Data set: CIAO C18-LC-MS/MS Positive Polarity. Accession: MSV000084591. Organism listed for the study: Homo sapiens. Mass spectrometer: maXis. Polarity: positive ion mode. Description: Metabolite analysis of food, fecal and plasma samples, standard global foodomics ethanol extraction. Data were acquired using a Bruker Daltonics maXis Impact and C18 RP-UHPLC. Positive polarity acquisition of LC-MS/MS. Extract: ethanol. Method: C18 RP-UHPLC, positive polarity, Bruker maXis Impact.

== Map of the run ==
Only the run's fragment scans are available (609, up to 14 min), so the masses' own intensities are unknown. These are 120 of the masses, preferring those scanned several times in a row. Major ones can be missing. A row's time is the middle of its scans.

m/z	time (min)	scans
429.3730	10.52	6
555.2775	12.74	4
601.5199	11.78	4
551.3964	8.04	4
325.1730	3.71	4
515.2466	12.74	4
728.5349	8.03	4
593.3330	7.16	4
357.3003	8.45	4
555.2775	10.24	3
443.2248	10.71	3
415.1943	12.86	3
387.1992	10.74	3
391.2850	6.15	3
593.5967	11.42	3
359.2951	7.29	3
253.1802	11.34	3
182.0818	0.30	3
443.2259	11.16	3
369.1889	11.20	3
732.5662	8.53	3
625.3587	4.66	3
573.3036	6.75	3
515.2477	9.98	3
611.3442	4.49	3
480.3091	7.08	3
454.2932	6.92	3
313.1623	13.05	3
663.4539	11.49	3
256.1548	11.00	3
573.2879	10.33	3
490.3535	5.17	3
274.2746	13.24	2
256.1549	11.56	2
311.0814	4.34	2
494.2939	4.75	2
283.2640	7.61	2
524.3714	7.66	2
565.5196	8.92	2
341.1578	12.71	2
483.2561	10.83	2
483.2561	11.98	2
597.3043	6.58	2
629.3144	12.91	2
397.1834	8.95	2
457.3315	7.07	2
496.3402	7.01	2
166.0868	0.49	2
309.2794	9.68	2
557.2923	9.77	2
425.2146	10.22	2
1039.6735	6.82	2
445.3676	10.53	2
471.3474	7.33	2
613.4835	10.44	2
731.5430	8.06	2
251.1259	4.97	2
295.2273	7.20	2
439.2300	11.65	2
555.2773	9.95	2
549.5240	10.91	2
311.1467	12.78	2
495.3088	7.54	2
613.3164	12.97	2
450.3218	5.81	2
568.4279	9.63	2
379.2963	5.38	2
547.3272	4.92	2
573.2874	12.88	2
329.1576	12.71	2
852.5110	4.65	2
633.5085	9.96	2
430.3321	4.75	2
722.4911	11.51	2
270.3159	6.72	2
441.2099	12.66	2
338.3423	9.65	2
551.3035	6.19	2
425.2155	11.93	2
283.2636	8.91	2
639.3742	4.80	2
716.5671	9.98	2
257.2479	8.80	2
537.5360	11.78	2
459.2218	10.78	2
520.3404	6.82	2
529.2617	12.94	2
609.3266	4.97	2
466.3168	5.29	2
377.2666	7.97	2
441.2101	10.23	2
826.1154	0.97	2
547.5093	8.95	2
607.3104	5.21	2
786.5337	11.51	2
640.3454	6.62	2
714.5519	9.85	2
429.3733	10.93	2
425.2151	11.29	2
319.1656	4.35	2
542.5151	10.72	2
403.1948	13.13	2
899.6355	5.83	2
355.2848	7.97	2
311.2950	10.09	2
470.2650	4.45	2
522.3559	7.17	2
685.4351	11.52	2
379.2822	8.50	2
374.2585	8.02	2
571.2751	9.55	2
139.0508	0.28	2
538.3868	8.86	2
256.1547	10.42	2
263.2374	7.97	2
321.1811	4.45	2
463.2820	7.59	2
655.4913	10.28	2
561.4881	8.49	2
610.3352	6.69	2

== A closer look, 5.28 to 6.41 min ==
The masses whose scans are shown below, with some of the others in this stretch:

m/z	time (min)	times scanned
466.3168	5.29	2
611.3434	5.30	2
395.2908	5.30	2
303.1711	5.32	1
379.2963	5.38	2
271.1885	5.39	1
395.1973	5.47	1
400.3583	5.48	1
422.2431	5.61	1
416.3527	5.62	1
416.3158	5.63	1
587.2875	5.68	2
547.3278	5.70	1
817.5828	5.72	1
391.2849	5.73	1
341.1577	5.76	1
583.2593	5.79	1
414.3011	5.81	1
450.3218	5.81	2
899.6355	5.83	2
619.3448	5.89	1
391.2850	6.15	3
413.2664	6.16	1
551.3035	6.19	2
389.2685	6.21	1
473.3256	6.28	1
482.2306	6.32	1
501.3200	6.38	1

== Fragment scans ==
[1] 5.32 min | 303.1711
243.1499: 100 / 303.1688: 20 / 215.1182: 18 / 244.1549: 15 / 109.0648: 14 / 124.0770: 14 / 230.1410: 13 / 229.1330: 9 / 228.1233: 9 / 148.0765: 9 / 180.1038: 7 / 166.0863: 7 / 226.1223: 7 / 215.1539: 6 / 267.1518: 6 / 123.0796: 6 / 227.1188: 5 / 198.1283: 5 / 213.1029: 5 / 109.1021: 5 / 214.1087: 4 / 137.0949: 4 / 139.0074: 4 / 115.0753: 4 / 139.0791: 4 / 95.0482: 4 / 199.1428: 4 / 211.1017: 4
Tentatively CCC1=C(C)C(=O)NC1=Cc1[nH]c(C)c(CCC(=O)O)c1C or a related isomer (C17H22N2O3, [M+H]+). Estimated probability 0.51.
Peaks: m/z 109.0648 C7H9O+ | m/z 109.1021 C8H13+ | m/z 115.0753 C6H11O2+ | m/z 124.0770 C7H10NO+ | m/z 148.0765 C9H10NO+ | m/z 166.0863 C9H12NO2+ | m/z 198.1283 C14H16N+ | m/z 213.1029 C13H13N2O+ | m/z 215.1182 C13H15N2O+ | m/z 227.1188 C14H15N2O+ | m/z 243.1499 C15H19N2O+ | m/z 303.1688 C17H23N2O3+ (precursor)
Structure candidates for C17H22N2O3 [M+H]+, most likely first: CCC1=C(C)C(=O)NC1=Cc1[nH]c(C)c(CCC(=O)O)c1C, p=20% | CCC1=C(CC)C(=Cc2[nH]cc(CCC(=O)O)c2C)NC1=O, p=4% | CCC1=C(C)C(=O)NC1=Cc1cc(C)c(CCCC(=O)O)[nH]1, p=3% | not listed, p=73%

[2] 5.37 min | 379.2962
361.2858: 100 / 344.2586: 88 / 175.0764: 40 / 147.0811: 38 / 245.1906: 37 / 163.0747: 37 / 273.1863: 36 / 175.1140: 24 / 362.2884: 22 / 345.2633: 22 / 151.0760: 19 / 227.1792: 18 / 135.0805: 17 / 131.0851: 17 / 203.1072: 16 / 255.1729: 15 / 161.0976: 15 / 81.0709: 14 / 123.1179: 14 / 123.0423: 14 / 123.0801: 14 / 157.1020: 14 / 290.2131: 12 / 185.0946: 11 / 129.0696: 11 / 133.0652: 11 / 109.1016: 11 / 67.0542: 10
Tentative composition C22H39N2O3+. Estimated probability 0.54.
Peaks: m/z 67.0542 C5H7+ | m/z 81.0709 C6H9+ | m/z 109.1016 C8H13+ | m/z 123.1179 C9H15+ | m/z 129.0696 C10H9+ | m/z 131.0851 C10H11+ | m/z 133.0652 C9H9O+ | m/z 135.0805 C9H11O+ | m/z 147.0811 C10H11O+ | m/z 151.0760 C9H11O2+ | m/z 157.1020 C12H13+ | m/z 161.0976 C11H13O+ | m/z 175.0764 C11H11O2+ | m/z 203.1072 C13H15O2+ | m/z 245.1906 C17H25O+ | m/z 290.2131 C18H28NO2+ | m/z 344.2586 C22H34NO2+ | m/z 361.2858 C22H37N2O2+

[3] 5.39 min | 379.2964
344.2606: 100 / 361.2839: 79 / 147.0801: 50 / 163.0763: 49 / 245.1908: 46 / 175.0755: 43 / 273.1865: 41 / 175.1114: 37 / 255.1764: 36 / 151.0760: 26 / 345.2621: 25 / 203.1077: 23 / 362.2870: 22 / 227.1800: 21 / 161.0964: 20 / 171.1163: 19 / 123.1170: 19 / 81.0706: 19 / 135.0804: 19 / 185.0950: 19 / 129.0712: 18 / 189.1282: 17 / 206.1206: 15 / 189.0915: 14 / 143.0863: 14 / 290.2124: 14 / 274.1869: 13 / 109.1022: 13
Tentative composition C22H39N2O3+. Estimated probability 0.54.
Peaks: m/z 81.0706 C6H9+ | m/z 109.1022 C8H13+ | m/z 123.1170 C9H15+ | m/z 129.0712 C10H9+ | m/z 135.0804 C9H11O+ | m/z 143.0863 C11H11+ | m/z 147.0801 C10H11O+ | m/z 151.0760 C9H11O2+ | m/z 161.0964 C11H13O+ | m/z 163.0763 C10H11O2+ | m/z 175.0755 C11H11O2+ | m/z 175.1114 C12H15O+ | m/z 189.0915 C12H13O2+ | m/z 189.1282 C13H17O+ | m/z 203.1077 C13H15O2+ | m/z 245.1908 C17H25O+ | m/z 290.2124 C18H28NO2+ | m/z 344.2606 C22H34NO2+

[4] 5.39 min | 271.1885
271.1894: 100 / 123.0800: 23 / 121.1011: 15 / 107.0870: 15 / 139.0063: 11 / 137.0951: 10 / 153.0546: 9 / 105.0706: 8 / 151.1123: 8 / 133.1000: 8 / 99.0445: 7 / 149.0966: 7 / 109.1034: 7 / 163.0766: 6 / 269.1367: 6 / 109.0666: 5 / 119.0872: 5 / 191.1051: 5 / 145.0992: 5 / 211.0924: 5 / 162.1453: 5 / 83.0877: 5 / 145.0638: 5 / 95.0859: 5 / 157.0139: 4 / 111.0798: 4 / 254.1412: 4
No confident formula. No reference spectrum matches.

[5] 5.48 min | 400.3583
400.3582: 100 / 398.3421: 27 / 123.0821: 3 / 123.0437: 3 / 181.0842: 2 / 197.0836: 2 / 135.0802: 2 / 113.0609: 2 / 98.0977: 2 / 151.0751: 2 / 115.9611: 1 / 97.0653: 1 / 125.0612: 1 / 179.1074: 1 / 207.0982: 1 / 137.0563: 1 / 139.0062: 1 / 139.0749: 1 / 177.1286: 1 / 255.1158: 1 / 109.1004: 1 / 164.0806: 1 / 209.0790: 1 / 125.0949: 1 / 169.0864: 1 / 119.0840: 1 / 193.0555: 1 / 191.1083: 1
Candidate ion formulas, none certain: C27H46NO+ 0.37. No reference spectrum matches.

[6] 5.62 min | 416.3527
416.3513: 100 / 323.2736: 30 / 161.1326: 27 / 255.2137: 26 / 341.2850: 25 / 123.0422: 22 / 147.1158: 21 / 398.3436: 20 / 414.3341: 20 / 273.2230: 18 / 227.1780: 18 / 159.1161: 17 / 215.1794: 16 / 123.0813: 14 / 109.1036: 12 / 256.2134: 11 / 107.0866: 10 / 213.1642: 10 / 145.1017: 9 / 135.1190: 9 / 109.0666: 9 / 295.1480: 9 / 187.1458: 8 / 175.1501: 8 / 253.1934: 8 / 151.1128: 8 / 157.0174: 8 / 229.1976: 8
Losses from the precursor: H2O to 398.3436. Fragments with one fitting formula: 161.1326 C12H17+, 151.1128 C10H15O+, 145.1017 C11H13+. No confident formula. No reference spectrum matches.

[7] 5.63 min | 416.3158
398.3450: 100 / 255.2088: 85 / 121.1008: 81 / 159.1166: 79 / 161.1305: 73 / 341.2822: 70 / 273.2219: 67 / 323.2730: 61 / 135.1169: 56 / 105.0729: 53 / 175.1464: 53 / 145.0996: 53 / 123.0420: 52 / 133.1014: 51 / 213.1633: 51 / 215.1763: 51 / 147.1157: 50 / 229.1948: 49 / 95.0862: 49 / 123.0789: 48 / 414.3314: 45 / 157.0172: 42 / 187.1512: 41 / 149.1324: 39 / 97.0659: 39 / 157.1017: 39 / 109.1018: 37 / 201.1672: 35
The ion is C26H42NO3+.

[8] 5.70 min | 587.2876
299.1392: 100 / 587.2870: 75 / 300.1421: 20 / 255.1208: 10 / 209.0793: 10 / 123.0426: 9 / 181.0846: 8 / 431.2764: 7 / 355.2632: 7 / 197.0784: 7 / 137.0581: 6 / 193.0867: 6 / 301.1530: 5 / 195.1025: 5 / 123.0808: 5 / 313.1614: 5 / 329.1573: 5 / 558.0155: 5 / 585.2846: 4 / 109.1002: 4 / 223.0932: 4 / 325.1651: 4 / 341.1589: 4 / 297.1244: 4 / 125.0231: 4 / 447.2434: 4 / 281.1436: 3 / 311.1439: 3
Tentative composition C33H39N4O6+. Estimated probability 0.79. Class: Tetrapyrroles and derivatives.
Peaks: m/z 193.0867 C11H13O3+ | m/z 223.0932 C7H15N2O6+ | m/z 299.1392 C17H19N2O3+ | m/z 325.1651 C17H25O6+
Structure candidates for C33H38N4O6 [M+H]+, most likely first: CC=C1C(=Cc2[nH]c(C=c3[nH]c(=CC4=NC(=O)C(CC)=C4C)c(C)c3CCC(=O)O)c(CCC(=O)O)c2C)N=C(O)C1C, p=15% | C=Cc1c(CC2=NC(=O)C(CCC(=O)O)=C2C)[nH]c(Cc2[nH]c(CC3=NC(=O)C(CCC(=O)O)=C3C)c(C)c2CC)c1C, p=6% | C=CC1=C(C)C(=Cc2[nH]c(Cc3[nH]c(C=C4NC(=O)C(C)C4=CC)c(C)c3CCC(=O)O)c(CCC(=O)O)c2C)NC1=O, p=3% | not listed, p=76%

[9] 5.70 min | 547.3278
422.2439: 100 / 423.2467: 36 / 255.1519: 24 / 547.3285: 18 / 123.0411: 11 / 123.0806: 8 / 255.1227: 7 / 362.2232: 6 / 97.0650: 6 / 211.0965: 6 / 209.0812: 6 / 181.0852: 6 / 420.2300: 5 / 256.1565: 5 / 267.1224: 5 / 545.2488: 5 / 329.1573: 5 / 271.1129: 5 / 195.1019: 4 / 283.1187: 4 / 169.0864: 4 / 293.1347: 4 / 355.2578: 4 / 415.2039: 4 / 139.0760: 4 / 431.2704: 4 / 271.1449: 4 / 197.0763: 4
Tentative composition C32H43N4O4+. Estimated probability 0.69. Class: Tetrapyrroles and derivatives. This scan alone may not settle the call.
Peaks: m/z 97.0650 C6H9O+ | m/z 169.0864 C9H13O3+ | m/z 211.0965 C11H15O4+ | m/z 271.1129 C20H15O+ | m/z 293.1347 C23H17+ | m/z 362.2232 C23H28N3O+ | m/z 420.2300 C25H30N3O3+ | m/z 422.2439 C25H32N3O3+ | m/z 547.3285 C32H43N4O4+ (precursor)

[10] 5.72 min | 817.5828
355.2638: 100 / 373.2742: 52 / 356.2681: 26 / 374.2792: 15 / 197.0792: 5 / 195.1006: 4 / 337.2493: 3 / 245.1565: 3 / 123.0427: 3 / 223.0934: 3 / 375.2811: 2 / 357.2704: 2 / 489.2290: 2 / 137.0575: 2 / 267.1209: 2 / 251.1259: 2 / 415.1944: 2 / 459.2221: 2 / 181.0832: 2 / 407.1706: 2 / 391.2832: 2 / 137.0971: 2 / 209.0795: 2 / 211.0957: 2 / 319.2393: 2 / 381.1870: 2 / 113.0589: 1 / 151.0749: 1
Tentative composition C48H81O10+. This scan alone may not settle the call. Estimated probability 0.86.
Peaks: m/z 355.2638 C24H35O2+ | m/z 373.2742 C24H37O3+

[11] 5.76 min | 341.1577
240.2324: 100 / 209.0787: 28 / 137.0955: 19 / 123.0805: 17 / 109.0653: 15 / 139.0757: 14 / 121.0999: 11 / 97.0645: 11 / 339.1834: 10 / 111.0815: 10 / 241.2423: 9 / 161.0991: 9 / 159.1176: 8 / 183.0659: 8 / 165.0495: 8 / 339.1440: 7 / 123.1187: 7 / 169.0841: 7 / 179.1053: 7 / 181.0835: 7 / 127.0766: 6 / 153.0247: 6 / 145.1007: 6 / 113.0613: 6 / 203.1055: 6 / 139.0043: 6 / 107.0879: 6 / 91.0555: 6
Tentative composition C15H26NaO7+. The call may need more than this one scan.

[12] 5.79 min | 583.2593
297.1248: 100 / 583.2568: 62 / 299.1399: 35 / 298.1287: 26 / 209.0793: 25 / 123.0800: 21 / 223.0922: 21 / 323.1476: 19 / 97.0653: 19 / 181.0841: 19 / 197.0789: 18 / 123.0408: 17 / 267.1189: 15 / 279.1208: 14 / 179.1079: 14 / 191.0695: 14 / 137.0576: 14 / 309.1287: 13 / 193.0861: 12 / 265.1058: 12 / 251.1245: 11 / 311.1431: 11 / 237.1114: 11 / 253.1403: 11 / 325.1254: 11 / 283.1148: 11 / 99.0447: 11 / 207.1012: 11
Fragments with one fitting formula: 99.0447 C5H7O2+, 97.0653 C6H9O+. No confident formula. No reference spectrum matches.

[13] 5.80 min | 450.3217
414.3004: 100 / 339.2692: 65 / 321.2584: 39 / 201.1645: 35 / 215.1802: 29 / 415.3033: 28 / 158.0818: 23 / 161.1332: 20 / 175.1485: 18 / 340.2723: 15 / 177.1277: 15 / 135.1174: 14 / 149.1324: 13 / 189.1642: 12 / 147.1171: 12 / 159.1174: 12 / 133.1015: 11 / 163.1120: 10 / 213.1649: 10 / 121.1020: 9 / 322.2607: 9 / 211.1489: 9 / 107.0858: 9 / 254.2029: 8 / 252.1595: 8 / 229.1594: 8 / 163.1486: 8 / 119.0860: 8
Level 2: Glycoursodeoxycholic acid | C26H43NO5 | [M+H]+ | CC(CCC(=O)NCC(=O)O)C1CCC2C3C(O)CC4CC(O)CCC4(C)C3CCC12C Could also be glycodeoxycholic acid (CC(CCC(=O)NCC(=O)O)C1CCC2C3CCC4CC(O)CCC4(C)C3CC(O)C12C). Belongs to Steroids and steroid derivatives.
Peaks: m/z 107.0858 C8H11+ | m/z 119.0860 C9H11+ | m/z 133.1015 C10H13+ | m/z 135.1174 C10H15+ | m/z 147.1171 C11H15+ | m/z 149.1324 C11H17+ | m/z 158.0818 C7H12NO3+ | m/z 159.1174 C12H15+ | m/z 161.1332 C12H17+ | m/z 163.1120 C11H15O+ | m/z 163.1486 C12H19+ | m/z 175.1485 C13H19+ | m/z 177.1277 C12H17O+ | m/z 189.1642 C14H21+ | m/z 201.1645 C15H21+ | m/z 211.1489 C16H19+ | m/z 213.1649 C16H21+ | m/z 215.1802 C16H23+ | m/z 229.1594 C16H21O+ | m/z 252.1595 C14H22NO3+ | m/z 321.2584 C24H33+ | m/z 339.2692 C24H35O+ | m/z 414.3004 C26H40NO3+

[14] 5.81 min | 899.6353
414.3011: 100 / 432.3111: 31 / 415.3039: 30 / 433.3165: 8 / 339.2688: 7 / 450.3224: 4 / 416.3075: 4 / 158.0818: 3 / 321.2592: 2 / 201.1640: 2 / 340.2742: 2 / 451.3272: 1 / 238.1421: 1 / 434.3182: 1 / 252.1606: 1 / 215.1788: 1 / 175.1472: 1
Appears at about the same time as scan 13, and the two masses fit one molecule, C26H43NO5, as [M+H]+ there and [2M+H]+ here. That would make the ion C52H87N2O10+.
Peaks: m/z 339.2688 C24H35O+ | m/z 414.3011 C26H40NO3+ | m/z 432.3111 C26H42NO4+ | m/z 450.3224 C26H44NO5+

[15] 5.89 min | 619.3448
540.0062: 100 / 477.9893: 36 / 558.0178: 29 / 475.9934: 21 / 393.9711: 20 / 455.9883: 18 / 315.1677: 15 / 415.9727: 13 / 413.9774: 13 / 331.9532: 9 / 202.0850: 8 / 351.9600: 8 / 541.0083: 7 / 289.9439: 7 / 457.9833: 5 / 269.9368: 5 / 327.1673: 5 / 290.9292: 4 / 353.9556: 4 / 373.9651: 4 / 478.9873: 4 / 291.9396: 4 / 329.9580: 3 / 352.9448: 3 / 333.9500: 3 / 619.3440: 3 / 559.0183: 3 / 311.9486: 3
Tentative composition C33H48N4NaO6+. This scan alone may not settle the call. Much of the strong signal is not assigned to this ion.

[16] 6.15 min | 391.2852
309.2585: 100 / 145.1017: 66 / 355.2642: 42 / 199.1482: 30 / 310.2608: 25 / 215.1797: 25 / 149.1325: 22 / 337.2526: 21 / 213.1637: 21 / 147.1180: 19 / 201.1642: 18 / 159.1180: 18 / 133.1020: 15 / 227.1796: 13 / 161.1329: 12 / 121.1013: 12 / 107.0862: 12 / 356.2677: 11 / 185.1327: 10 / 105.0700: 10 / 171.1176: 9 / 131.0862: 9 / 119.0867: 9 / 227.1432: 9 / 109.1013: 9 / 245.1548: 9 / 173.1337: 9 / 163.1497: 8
12-Ketolithocholic acid, C24H38O4, [M+H]+, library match (level 2). SMILES CC(CCC(=O)O)C1CCC2C3CCC4CC(O)CCC4(C)C3CC(=O)C12C.
Peaks: m/z 105.0700 C8H9+ | m/z 107.0862 C8H11+ | m/z 109.1013 C8H13+ | m/z 119.0867 C9H11+ | m/z 131.0862 C10H11+ | m/z 133.1020 C10H13+ | m/z 145.1017 C11H13+ | m/z 147.1180 C11H15+ | m/z 149.1325 C11H17+ | m/z 159.1180 C12H15+ | m/z 161.1329 C12H17+ | m/z 163.1497 C12H19+ | m/z 171.1176 C13H15+ | m/z 173.1337 C13H17+ | m/z 185.1327 C14H17+ | m/z 199.1482 C15H19+ | m/z 201.1642 C15H21+ | m/z 213.1637 C16H21+ | m/z 215.1797 C16H23+ | m/z 227.1796 C17H23+ | m/z 245.1548 C16H21O2+ | m/z 309.2585 C23H33+ | m/z 337.2526 C24H33O+ | m/z 355.2642 C24H35O2+

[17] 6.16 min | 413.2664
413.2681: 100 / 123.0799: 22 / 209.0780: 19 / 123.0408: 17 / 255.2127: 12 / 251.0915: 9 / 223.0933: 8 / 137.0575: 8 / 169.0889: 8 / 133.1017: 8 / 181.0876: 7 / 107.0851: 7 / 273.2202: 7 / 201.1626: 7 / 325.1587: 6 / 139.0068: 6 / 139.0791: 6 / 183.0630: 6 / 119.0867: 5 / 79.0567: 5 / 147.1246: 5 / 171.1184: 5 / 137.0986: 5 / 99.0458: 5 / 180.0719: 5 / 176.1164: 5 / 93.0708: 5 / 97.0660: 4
Appears at about the same time as scan 16, and the two masses fit one molecule, C24H38O4, as [M+H]+ there and [M+Na]+ here. So this ion is probably C24H38NaO4+.

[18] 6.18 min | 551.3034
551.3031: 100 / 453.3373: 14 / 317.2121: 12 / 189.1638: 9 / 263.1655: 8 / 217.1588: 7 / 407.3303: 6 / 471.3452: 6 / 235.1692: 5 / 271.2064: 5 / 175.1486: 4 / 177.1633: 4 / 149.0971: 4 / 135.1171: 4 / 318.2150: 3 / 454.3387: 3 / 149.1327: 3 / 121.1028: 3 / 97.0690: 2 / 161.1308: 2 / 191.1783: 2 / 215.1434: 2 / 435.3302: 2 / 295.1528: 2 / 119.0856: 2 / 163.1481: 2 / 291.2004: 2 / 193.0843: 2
Ion C30H47O7S+, likely [M+H]+ of C30H46O7S; structure open. Estimated probability 0.97. Class: Prenol lipids.
Peaks: m/z 119.0856 C9H11+ | m/z 135.1171 C10H15+ | m/z 149.0971 C10H13O+ | m/z 149.1327 C11H17+ | m/z 163.1481 C12H19+ | m/z 175.1486 C13H19+ | m/z 189.1638 C14H21+ | m/z 215.1434 C15H19O+ | m/z 217.1588 C15H21O+ | m/z 235.1692 C15H23O2+ | m/z 263.1655 C16H23O3+ | m/z 271.2064 C19H27O+ | m/z 291.2004 C15H31O3S+ | m/z 295.1528 C20H23S+ | m/z 317.2121 C20H29O3+ | m/z 435.3302 C27H47O2S+ | m/z 453.3373 C30H45O3+ | m/z 551.3031 C30H47O7S+ (precursor)
Structure candidates for C30H46O7S [M+H]+, most likely first: CC1(C(=O)O)CCC2(C)CCC3(C)C(=CC(=O)C4C5(C)CCC(OS(=O)(=O)O)C(C)(C)C5CCC43C)C2C1 (in silico), p=20% | not listed, p=80%

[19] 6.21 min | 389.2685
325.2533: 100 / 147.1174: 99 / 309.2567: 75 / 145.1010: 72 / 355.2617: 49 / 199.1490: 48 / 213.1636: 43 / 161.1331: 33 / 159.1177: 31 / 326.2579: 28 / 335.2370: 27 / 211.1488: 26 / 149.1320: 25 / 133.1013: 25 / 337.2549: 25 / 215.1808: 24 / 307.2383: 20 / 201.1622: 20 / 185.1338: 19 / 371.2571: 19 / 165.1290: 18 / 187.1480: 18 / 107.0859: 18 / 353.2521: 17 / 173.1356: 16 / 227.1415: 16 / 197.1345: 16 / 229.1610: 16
[M+H]+ of C24H36O4; best candidate, uncertain: 3,12-Diketocholanic acid, CC(CCC(=O)O)C1CCC2C3CCC4CC(=O)CCC4(C)C3CC(=O)C12C. Estimated probability 0.65.
Peaks: m/z 107.0859 C8H11+ | m/z 133.1013 C10H13+ | m/z 145.1010 C11H13+ | m/z 147.1174 C11H15+ | m/z 159.1177 C12H15+ | m/z 161.1331 C12H17+ | m/z 165.1290 C11H17O+ | m/z 185.1338 C14H17+ | m/z 187.1480 C14H19+ | m/z 199.1490 C15H19+ | m/z 211.1488 C16H19+ | m/z 213.1636 C16H21+ | m/z 215.1808 C16H23+ | m/z 325.2533 C23H33O+ | m/z 335.2370 C24H31O+
Structure candidates for C24H36O4 [M+H]+, most likely first: 3,12-Diketocholanic acid, CC(CCC(=O)O)C1CCC2C3CCC4CC(=O)CCC4(C)C3CC(=O)C12C, p=65% | 7,12-Dioxo-5beta-cholan-24-oic acid, CC(CCC(=O)O)C1CCC2C3C(=O)CC4CCCCC4(C)C3CC(=O)C12C, p=3% | not listed, p=32%

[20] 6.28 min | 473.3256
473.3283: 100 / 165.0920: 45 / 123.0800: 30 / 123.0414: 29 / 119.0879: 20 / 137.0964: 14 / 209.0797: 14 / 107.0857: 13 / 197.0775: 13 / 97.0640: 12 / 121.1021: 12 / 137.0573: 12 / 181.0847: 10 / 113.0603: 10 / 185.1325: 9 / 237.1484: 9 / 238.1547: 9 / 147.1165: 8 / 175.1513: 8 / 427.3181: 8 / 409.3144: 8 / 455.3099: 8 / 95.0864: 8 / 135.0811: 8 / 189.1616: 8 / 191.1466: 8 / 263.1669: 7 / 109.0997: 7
Fragments with one fitting formula: 165.0920 C10H13O2+, 137.0964 C9H13O+, 135.0811 C9H11O+, 113.0603 C6H9O2+, 107.0857 C8H11+, 95.0864 C7H11+. No confident formula. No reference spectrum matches.

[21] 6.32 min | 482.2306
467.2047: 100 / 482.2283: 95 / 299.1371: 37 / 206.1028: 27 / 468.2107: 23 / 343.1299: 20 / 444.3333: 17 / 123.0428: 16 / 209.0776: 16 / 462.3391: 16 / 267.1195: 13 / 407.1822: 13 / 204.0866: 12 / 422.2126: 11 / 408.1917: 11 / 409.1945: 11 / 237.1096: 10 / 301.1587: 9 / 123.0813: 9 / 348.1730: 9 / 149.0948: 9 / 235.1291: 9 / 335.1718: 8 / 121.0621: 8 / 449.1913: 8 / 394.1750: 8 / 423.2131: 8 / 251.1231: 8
No confident formula. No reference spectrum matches.

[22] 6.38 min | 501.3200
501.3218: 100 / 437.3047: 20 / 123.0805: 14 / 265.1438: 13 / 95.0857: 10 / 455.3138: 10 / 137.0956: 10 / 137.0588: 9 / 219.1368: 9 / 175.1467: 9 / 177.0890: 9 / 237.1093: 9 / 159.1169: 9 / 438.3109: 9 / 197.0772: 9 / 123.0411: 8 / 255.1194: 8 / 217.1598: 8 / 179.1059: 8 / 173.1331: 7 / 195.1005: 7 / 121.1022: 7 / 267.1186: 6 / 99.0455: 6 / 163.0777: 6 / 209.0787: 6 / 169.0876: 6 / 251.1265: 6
Tentative composition C30H45O6+. This scan alone may not settle the call.

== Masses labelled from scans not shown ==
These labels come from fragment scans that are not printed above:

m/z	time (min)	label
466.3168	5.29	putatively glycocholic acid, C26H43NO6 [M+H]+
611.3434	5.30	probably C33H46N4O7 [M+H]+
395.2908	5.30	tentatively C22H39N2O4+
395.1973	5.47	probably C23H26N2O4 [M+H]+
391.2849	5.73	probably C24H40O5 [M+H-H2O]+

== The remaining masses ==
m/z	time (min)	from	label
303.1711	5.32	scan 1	tentatively CCC1=C(C)C(=O)NC1=Cc1[nH]c(C)c(CCC(=O)O)c1C or an isomer, C17H22N2O3 [M+H]+
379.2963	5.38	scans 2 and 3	tentatively C22H39N2O3+
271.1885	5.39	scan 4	unknown
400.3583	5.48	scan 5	unknown
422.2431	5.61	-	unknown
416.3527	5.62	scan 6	unknown
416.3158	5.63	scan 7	probably C26H42NO3+
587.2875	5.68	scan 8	tentatively C33H39N4O6+
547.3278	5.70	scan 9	tentatively C32H43N4O4+
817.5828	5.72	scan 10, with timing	probably [2M+H]+ of the molecule that gives 391.2849 (C24H40O5)
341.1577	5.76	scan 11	tentatively C15H26NaO7+
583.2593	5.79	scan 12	unknown
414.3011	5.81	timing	probably [M+H-2H2O]+ of the molecule that gives 450.3218 (putatively Glycoursodeoxycholic acid or an isomer)
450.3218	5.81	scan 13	putatively Glycoursodeoxycholic acid or an isomer, C26H43NO5 [M+H]+
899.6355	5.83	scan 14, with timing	probably [2M+H]+ of the molecule that gives 450.3218 (putatively Glycoursodeoxycholic acid or an isomer)
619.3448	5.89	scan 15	tentatively C33H48N4NaO6+ (the spectrum may be mixed)
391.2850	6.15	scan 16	putatively 12-Ketolithocholic acid, C24H38O4 [M+H]+
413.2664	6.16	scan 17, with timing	probably [M+Na]+ of the molecule that gives 391.2850 (putatively 12-Ketolithocholic acid)
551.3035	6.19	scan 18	probably C30H46O7S [M+H]+
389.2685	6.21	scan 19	tentatively 3,12-Diketocholanic acid, C24H36O4 [M+H]+
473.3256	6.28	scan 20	unknown
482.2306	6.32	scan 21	unknown
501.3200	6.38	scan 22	tentatively C30H45O6+

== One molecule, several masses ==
- At 5.73 min, 2 masses probably come from one molecule, C24H40O5: 391.2849 [M+H-H2O]+ and 817.5828 [2M+H]+.
- At 5.81 min, 3 masses probably come from one molecule, putatively Glycoursodeoxycholic acid or an isomer (C26H43NO5): 450.3218 [M+H]+, 414.3011 [M+H-2H2O]+ and 899.6355 [2M+H]+.
- At 6.15 min, 2 masses probably come from one molecule, putatively 12-Ketolithocholic acid (C24H38O4): 391.2850 [M+H]+ and 413.2664 [M+Na]+.